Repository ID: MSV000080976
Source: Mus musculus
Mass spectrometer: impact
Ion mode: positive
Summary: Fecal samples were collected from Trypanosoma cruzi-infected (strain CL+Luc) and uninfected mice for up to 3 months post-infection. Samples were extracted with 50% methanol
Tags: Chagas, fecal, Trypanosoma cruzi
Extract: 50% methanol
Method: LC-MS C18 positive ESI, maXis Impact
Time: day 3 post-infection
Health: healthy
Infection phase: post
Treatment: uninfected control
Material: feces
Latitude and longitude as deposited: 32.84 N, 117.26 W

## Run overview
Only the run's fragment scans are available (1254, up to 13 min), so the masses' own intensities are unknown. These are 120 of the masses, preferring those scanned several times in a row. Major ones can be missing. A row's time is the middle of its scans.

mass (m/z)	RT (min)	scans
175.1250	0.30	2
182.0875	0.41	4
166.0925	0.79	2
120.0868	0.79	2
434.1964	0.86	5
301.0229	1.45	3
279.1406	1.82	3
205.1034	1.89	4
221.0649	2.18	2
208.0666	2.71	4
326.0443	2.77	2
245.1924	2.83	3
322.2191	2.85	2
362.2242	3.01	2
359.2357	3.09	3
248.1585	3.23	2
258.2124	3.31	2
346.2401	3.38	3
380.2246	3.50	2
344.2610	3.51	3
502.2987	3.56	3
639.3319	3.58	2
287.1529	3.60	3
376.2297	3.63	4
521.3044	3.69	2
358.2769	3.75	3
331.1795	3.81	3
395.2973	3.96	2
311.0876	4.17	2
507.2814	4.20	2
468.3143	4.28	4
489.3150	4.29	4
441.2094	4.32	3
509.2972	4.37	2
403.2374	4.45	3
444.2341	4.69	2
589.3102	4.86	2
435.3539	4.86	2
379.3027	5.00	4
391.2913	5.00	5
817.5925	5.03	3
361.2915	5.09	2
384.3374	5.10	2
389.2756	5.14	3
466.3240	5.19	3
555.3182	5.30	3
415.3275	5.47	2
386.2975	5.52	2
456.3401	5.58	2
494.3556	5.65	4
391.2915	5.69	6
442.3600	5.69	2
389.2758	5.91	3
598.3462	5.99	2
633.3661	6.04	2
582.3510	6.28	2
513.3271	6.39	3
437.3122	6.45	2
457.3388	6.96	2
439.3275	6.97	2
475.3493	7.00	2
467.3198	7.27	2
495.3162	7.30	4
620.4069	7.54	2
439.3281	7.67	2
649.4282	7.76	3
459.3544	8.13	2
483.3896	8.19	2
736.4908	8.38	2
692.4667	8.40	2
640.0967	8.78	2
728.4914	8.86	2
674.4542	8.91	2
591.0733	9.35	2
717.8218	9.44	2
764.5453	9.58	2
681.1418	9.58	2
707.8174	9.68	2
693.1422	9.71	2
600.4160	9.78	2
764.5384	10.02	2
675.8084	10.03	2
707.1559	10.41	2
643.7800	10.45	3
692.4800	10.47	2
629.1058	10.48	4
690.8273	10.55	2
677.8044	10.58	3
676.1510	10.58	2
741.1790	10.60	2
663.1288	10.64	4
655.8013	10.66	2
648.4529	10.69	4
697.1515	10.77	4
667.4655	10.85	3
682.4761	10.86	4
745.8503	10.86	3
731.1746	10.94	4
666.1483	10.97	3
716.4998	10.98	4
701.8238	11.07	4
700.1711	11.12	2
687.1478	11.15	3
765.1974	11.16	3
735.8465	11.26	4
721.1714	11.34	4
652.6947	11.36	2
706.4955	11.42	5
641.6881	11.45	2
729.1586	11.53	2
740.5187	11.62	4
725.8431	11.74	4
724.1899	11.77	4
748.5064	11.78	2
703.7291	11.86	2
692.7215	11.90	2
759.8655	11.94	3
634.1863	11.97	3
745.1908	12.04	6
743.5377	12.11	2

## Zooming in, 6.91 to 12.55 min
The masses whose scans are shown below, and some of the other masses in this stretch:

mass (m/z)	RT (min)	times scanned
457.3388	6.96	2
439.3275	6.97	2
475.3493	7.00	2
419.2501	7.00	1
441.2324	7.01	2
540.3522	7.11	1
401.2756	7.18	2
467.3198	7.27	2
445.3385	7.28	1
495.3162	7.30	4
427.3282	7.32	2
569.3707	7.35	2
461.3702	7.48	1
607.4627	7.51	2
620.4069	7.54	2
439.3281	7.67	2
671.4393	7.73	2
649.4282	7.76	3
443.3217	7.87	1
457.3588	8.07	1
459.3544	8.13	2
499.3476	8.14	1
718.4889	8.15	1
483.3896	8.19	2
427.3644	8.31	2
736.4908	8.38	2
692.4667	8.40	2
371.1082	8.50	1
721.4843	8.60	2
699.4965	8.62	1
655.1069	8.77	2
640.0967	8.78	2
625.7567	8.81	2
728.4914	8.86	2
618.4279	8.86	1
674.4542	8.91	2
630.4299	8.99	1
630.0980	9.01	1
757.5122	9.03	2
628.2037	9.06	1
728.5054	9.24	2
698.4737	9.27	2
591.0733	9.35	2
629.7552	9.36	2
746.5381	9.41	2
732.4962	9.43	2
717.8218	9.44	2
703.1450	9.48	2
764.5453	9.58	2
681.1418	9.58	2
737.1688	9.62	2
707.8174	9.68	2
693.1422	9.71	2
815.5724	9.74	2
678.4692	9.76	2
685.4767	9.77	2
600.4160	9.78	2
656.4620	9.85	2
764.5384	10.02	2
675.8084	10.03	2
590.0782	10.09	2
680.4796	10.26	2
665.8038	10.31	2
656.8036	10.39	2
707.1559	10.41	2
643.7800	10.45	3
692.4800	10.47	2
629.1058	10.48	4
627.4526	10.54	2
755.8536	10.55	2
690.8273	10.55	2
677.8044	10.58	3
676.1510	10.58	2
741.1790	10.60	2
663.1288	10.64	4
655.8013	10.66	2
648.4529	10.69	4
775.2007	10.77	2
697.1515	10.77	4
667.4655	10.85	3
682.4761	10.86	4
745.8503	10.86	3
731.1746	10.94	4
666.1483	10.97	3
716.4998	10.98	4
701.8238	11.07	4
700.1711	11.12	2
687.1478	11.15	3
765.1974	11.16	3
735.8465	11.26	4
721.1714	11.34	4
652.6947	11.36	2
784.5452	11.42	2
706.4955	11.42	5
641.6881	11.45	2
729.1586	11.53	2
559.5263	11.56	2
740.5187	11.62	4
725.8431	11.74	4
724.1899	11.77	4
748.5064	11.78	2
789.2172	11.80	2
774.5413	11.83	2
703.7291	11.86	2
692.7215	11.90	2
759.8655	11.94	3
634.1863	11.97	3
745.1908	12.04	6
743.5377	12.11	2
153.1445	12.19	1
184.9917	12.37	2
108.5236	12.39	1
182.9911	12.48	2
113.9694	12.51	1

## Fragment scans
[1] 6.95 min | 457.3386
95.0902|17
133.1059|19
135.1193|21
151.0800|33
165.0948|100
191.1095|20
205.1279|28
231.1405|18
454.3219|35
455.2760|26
Tentative composition C29H45O4+. Some main peaks are unassigned, so the spectrum may be mixed.

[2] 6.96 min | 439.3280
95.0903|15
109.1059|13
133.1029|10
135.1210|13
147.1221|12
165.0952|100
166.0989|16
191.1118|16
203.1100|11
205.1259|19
By mass alone: 133.1029 C10H13+. No confident formula. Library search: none.

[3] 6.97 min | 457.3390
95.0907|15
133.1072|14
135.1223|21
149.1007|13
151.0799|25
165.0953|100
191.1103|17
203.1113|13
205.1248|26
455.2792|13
No confident formula. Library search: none.

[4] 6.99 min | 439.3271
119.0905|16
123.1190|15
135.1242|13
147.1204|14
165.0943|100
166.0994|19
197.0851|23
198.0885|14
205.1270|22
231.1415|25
Tentative composition C29H43O3+. This ion alone may not settle the call. Some main peaks are unassigned, so the spectrum may be mixed.

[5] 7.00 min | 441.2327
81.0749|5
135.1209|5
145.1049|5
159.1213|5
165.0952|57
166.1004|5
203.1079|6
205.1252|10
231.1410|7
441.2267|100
Ranked ion formulas (unconfirmed): C23H37O6S+ 0.21. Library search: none.

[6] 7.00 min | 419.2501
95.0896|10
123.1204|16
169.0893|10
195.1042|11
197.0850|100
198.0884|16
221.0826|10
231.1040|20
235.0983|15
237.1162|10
Ranked ion formulas (unconfirmed): C22H32FN4O3+ 0.09. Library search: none.

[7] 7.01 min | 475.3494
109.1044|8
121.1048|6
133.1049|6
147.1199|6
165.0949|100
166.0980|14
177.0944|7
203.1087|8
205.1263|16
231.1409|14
Ranked ion formulas (unconfirmed): C26H51O5S+ 0.08. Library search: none.

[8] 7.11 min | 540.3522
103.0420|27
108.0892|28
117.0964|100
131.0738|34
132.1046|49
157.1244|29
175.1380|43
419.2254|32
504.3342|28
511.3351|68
Mass differences fit 2 H2O to 504.3342. By mass alone: 157.1244 C9H17O2+. No confident formula. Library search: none.

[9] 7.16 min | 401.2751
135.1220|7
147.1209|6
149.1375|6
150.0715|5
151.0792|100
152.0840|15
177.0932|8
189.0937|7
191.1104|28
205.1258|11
Ranked ion formulas (unconfirmed): C22H41O4S+ 0.13. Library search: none.

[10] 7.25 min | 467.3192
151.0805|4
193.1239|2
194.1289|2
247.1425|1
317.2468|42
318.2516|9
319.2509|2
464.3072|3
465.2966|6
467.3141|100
Tentative composition C28H44NaO4+. A better scan would help confirm this. Confidence 0.61.
Peak formulas, by exact mass: m/z 193.1239 C12H17O2+; m/z 467.3141 C28H44NaO4+ precursor

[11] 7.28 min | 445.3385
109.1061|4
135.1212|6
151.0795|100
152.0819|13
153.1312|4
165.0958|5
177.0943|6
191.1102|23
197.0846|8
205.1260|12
Ranked ion formulas (unconfirmed): C25H49O4S+ 0.09. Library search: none.

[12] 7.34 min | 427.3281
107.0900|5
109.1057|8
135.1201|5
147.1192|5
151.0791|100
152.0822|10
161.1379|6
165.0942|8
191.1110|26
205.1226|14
Ranked ion formulas (unconfirmed): C25H47O3S+ 0.09. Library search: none.

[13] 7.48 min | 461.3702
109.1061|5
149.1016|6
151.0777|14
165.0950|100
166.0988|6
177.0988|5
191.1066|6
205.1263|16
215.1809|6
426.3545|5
Tentative composition C28H49N2O3+. Some main peaks are unassigned, so the spectrum may be mixed.

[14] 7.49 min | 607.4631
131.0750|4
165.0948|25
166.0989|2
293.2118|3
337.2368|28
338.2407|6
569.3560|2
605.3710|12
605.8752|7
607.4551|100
Tentative composition C34H64NaO7+. A better scan would help confirm this.

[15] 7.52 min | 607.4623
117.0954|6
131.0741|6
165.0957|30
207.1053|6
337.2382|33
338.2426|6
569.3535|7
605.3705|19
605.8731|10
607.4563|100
Tentative composition C34H64NaO7+. A better scan would help confirm this.

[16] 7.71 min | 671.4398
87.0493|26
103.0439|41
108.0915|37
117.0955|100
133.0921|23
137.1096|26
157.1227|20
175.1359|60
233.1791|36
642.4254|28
By mass alone: 137.1096 C8H13N2+. No confident formula. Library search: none.

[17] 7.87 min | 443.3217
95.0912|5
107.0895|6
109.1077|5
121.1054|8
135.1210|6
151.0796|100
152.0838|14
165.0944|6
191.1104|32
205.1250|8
Tentative composition C28H43O4+. A better scan would help confirm this. Some main peaks are unassigned, so the spectrum may be mixed.

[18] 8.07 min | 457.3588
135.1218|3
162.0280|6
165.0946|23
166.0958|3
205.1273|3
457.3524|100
Tentative composition C26H49O6+. A better scan would help confirm this.

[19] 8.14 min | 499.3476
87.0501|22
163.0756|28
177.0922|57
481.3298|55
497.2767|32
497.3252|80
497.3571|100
C29H48NaO5+; most likely C29H48O5 as [M+Na]+. No structure assigned.

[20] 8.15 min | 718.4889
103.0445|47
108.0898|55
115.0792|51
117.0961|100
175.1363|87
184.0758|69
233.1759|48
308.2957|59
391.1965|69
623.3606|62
No confident formula. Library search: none.

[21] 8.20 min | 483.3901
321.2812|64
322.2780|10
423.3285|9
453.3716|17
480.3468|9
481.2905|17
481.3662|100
Ranked ion formulas (unconfirmed): C32H51O3+ 0.17. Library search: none.

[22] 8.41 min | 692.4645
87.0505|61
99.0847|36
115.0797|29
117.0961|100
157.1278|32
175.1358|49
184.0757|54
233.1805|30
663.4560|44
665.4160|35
The ion is best explained as C39H67NO7P+.

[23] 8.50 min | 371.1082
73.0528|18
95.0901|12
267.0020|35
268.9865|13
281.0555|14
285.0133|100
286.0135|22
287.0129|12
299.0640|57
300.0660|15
Likely siloxane background ion. Confidence 0.95.

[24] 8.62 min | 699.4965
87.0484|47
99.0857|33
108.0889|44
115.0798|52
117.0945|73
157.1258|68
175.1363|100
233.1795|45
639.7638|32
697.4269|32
No confident formula. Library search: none.

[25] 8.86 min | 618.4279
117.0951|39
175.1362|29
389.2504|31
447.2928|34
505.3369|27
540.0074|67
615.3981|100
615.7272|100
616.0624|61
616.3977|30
Tentative composition C32H60NO10+. The call may need more than this one scan. Some main peaks are unassigned, so the spectrum may be mixed.

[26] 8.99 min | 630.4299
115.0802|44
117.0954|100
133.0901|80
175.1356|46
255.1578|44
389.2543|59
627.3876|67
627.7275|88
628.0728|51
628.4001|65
Likely siloxane background ion. A better scan would help confirm this. Confidence 0.93.

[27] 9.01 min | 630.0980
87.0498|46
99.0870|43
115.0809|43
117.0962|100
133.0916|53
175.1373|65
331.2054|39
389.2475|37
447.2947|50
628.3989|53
Likely siloxane background ion. A better scan would help confirm this. Confidence 0.93.

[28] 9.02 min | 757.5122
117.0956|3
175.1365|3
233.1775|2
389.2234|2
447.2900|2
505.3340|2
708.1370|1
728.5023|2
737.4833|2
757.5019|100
No confident formula. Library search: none.

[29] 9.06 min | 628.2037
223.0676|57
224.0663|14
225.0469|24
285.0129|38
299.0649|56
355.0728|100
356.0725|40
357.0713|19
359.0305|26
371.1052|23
Likely siloxane background ion. A better scan would help confirm this. Confidence 0.93.

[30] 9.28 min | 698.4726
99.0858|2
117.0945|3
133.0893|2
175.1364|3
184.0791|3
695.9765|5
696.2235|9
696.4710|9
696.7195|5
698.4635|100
No confident formula. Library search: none.

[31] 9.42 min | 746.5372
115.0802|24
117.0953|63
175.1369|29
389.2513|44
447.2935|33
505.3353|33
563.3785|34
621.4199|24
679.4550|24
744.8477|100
No confident formula. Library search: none.

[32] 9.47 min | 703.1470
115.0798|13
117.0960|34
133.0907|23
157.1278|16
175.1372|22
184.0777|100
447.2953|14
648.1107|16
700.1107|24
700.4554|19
Likely siloxane background ion. A better scan would help confirm this. Confidence 0.93.

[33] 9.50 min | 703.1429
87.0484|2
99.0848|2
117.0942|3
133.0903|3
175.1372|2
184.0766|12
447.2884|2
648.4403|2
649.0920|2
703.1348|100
Likely siloxane background ion. A better scan would help confirm this. Confidence 0.90.

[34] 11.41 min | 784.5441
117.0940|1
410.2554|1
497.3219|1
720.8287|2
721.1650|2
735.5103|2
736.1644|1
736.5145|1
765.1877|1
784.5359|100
No confident formula. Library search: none.

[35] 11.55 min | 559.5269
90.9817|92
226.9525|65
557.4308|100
Likely inorganic or metal-containing ion. A better scan would help confirm this. Confidence 0.77.

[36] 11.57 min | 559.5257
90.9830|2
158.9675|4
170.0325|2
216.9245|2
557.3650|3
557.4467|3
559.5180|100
Likely inorganic or metal-containing ion. A better scan would help confirm this. Confidence 0.75.

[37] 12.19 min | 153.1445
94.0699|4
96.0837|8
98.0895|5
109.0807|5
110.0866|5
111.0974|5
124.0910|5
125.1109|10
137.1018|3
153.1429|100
Mass differences fit C3H6 to 111.0974, C3H9N to 94.0699. No confident formula. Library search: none.

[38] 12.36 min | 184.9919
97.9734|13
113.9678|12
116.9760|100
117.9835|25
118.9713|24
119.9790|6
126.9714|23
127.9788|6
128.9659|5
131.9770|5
Likely inorganic or metal-containing ion. Confidence 0.80.

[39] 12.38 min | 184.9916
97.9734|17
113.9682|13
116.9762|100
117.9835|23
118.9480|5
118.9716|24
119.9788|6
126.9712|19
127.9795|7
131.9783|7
Likely inorganic or metal-containing ion. Confidence 0.80.

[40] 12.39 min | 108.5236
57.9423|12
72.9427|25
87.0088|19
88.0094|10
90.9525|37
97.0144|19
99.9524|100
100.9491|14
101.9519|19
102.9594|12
Likely inorganic or metal-containing ion. Confidence 0.80.

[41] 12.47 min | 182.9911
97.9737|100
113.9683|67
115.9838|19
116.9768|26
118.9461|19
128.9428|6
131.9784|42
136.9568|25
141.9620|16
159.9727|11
Likely inorganic or metal-containing ion. Confidence 0.80.

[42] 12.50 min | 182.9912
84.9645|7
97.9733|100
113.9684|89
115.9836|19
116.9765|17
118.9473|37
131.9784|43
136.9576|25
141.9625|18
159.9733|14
Likely inorganic or metal-containing ion. Confidence 0.80.

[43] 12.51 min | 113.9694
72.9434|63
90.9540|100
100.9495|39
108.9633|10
Likely inorganic or metal-containing ion. Confidence 0.80.

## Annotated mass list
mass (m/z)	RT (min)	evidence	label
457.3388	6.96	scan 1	tentatively C29H45O4+ (the spectrum may be mixed)
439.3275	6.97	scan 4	tentatively C29H43O3+ (the spectrum may be mixed)
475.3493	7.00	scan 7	unlabelled
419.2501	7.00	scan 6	unlabelled
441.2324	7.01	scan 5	unlabelled
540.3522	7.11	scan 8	unlabelled
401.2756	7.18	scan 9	unlabelled
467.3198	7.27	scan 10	tentatively C28H44NaO4+
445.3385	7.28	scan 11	unlabelled
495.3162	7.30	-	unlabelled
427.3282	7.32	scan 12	unlabelled
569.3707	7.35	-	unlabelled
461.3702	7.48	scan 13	tentatively C28H49N2O3+ (the spectrum may be mixed)
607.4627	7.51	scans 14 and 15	tentatively C34H64NaO7+
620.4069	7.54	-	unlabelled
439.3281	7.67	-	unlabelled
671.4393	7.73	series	likely a PEG-type polymer or detergent, in a series 44.026 Da apart in neutral mass
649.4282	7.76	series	likely a PEG-type polymer or detergent, in a series 44.026 Da apart in neutral mass
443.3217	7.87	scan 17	tentatively C28H43O4+ (the spectrum may be mixed)
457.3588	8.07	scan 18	tentatively C26H49O6+
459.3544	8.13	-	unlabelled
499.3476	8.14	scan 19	probably C29H48O5 [M+Na]+
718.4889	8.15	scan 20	unlabelled
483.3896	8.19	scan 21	unlabelled
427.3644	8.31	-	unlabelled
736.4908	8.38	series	likely a PEG-type polymer or detergent, in a series 44.026 Da apart in neutral mass
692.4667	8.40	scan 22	C39H67NO7P+, in a PEG-type series, so probably a contaminant
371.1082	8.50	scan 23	probably a siloxane background ion
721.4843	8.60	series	likely a PEG-type polymer or detergent, in a series 44.026 Da apart in neutral mass
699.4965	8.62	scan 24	unlabelled
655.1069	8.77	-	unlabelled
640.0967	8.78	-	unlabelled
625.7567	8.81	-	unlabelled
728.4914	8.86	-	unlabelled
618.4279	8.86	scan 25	tentatively C32H60NO10+ (the spectrum may be mixed)
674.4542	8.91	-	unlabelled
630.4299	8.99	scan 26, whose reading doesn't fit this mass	unlabelled
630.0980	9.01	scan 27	probably a siloxane background ion
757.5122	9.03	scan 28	unlabelled
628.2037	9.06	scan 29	probably a siloxane background ion
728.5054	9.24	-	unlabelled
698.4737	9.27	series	likely a PEG-type polymer or detergent, in a series 44.026 Da apart in neutral mass
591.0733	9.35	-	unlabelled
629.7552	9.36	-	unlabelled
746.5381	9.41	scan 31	unlabelled
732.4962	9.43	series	likely a PEG-type polymer or detergent, in a series 44.026 Da apart in neutral mass
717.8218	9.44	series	likely a PEG-type polymer or detergent, in a series 44.026 Da apart in neutral mass
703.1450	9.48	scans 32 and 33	probably a siloxane background ion, in a PEG-type series, so probably a contaminant
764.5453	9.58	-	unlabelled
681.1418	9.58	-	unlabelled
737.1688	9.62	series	likely a PEG-type polymer or detergent, in a series 44.026 Da apart in neutral mass
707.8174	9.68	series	likely a PEG-type polymer or detergent, in a series 44.026 Da apart in neutral mass
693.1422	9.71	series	likely a PEG-type polymer or detergent, in a series 44.026 Da apart in neutral mass
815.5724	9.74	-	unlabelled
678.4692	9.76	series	likely a PEG-type polymer or detergent, in a series 44.026 Da apart in neutral mass
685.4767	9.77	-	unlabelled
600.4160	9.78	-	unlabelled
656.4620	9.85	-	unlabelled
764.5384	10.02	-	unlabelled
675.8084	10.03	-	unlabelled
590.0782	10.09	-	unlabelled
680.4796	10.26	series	likely a PEG-type polymer or detergent, in a series 44.026 Da apart in neutral mass
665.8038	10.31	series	likely a PEG-type polymer or detergent, in a series 44.026 Da apart in neutral mass
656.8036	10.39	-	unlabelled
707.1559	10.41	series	likely a PEG-type polymer or detergent, in a series 44.026 Da apart in neutral mass
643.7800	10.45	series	likely a PEG-type polymer or detergent, in a series 44.026 Da apart in neutral mass
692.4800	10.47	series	likely a PEG-type polymer or detergent, in a series 44.026 Da apart in neutral mass
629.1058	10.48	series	likely a PEG-type polymer or detergent, in a series 44.026 Da apart in neutral mass
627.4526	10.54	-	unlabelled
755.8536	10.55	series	likely a PEG-type polymer or detergent, in a series 44.026 Da apart in neutral mass
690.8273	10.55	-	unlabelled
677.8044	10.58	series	likely a PEG-type polymer or detergent, in a series 44.026 Da apart in neutral mass
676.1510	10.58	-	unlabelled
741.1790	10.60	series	likely a PEG-type polymer or detergent, in a series 44.026 Da apart in neutral mass
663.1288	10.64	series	likely a PEG-type polymer or detergent, in a series 44.026 Da apart in neutral mass
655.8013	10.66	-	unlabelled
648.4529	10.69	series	likely a PEG-type polymer or detergent, in a series 44.026 Da apart in neutral mass
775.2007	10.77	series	likely a PEG-type polymer or detergent, in a series 44.026 Da apart in neutral mass
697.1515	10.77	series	likely a PEG-type polymer or detergent, in a series 44.026 Da apart in neutral mass
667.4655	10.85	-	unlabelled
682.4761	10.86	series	likely a PEG-type polymer or detergent, in a series 44.026 Da apart in neutral mass
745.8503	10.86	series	likely a PEG-type polymer or detergent, in a series 44.026 Da apart in neutral mass
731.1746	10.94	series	likely a PEG-type polymer or detergent, in a series 44.026 Da apart in neutral mass
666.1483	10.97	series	likely a PEG-type polymer or detergent, in a series 44.026 Da apart in neutral mass
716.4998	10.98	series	likely a PEG-type polymer or detergent, in a series 44.026 Da apart in neutral mass
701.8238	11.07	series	likely a PEG-type polymer or detergent, in a series 44.026 Da apart in neutral mass
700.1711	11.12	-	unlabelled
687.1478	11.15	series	likely a PEG-type polymer or detergent, in a series 44.026 Da apart in neutral mass
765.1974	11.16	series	likely a PEG-type polymer or detergent, in a series 44.026 Da apart in neutral mass
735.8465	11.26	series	likely a PEG-type polymer or detergent, in a series 44.026 Da apart in neutral mass
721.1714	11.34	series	likely a PEG-type polymer or detergent, in a series 44.026 Da apart in neutral mass
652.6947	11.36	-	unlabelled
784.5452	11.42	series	likely a PEG-type polymer or detergent, in a series 44.026 Da apart in neutral mass
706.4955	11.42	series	likely a PEG-type polymer or detergent, in a series 44.026 Da apart in neutral mass
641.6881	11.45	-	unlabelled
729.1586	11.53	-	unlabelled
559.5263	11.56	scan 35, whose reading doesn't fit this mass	unlabelled
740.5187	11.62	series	likely a PEG-type polymer or detergent, in a series 44.026 Da apart in neutral mass
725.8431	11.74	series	likely a PEG-type polymer or detergent, in a series 44.026 Da apart in neutral mass
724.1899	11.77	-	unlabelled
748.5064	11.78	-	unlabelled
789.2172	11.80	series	likely a PEG-type polymer or detergent, in a series 44.026 Da apart in neutral mass
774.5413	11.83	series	likely a PEG-type polymer or detergent, in a series 44.026 Da apart in neutral mass
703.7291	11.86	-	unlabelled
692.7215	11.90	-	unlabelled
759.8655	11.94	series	likely a PEG-type polymer or detergent, in a series 44.026 Da apart in neutral mass
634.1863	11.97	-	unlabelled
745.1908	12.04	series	likely a PEG-type polymer or detergent, in a series 44.026 Da apart in neutral mass
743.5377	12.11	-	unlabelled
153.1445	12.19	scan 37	unlabelled
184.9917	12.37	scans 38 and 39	probably an inorganic or metal-containing ion
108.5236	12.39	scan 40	probably an inorganic or metal-containing ion
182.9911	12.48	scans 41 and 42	probably an inorganic or metal-containing ion
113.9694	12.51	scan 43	probably an inorganic or metal-containing ion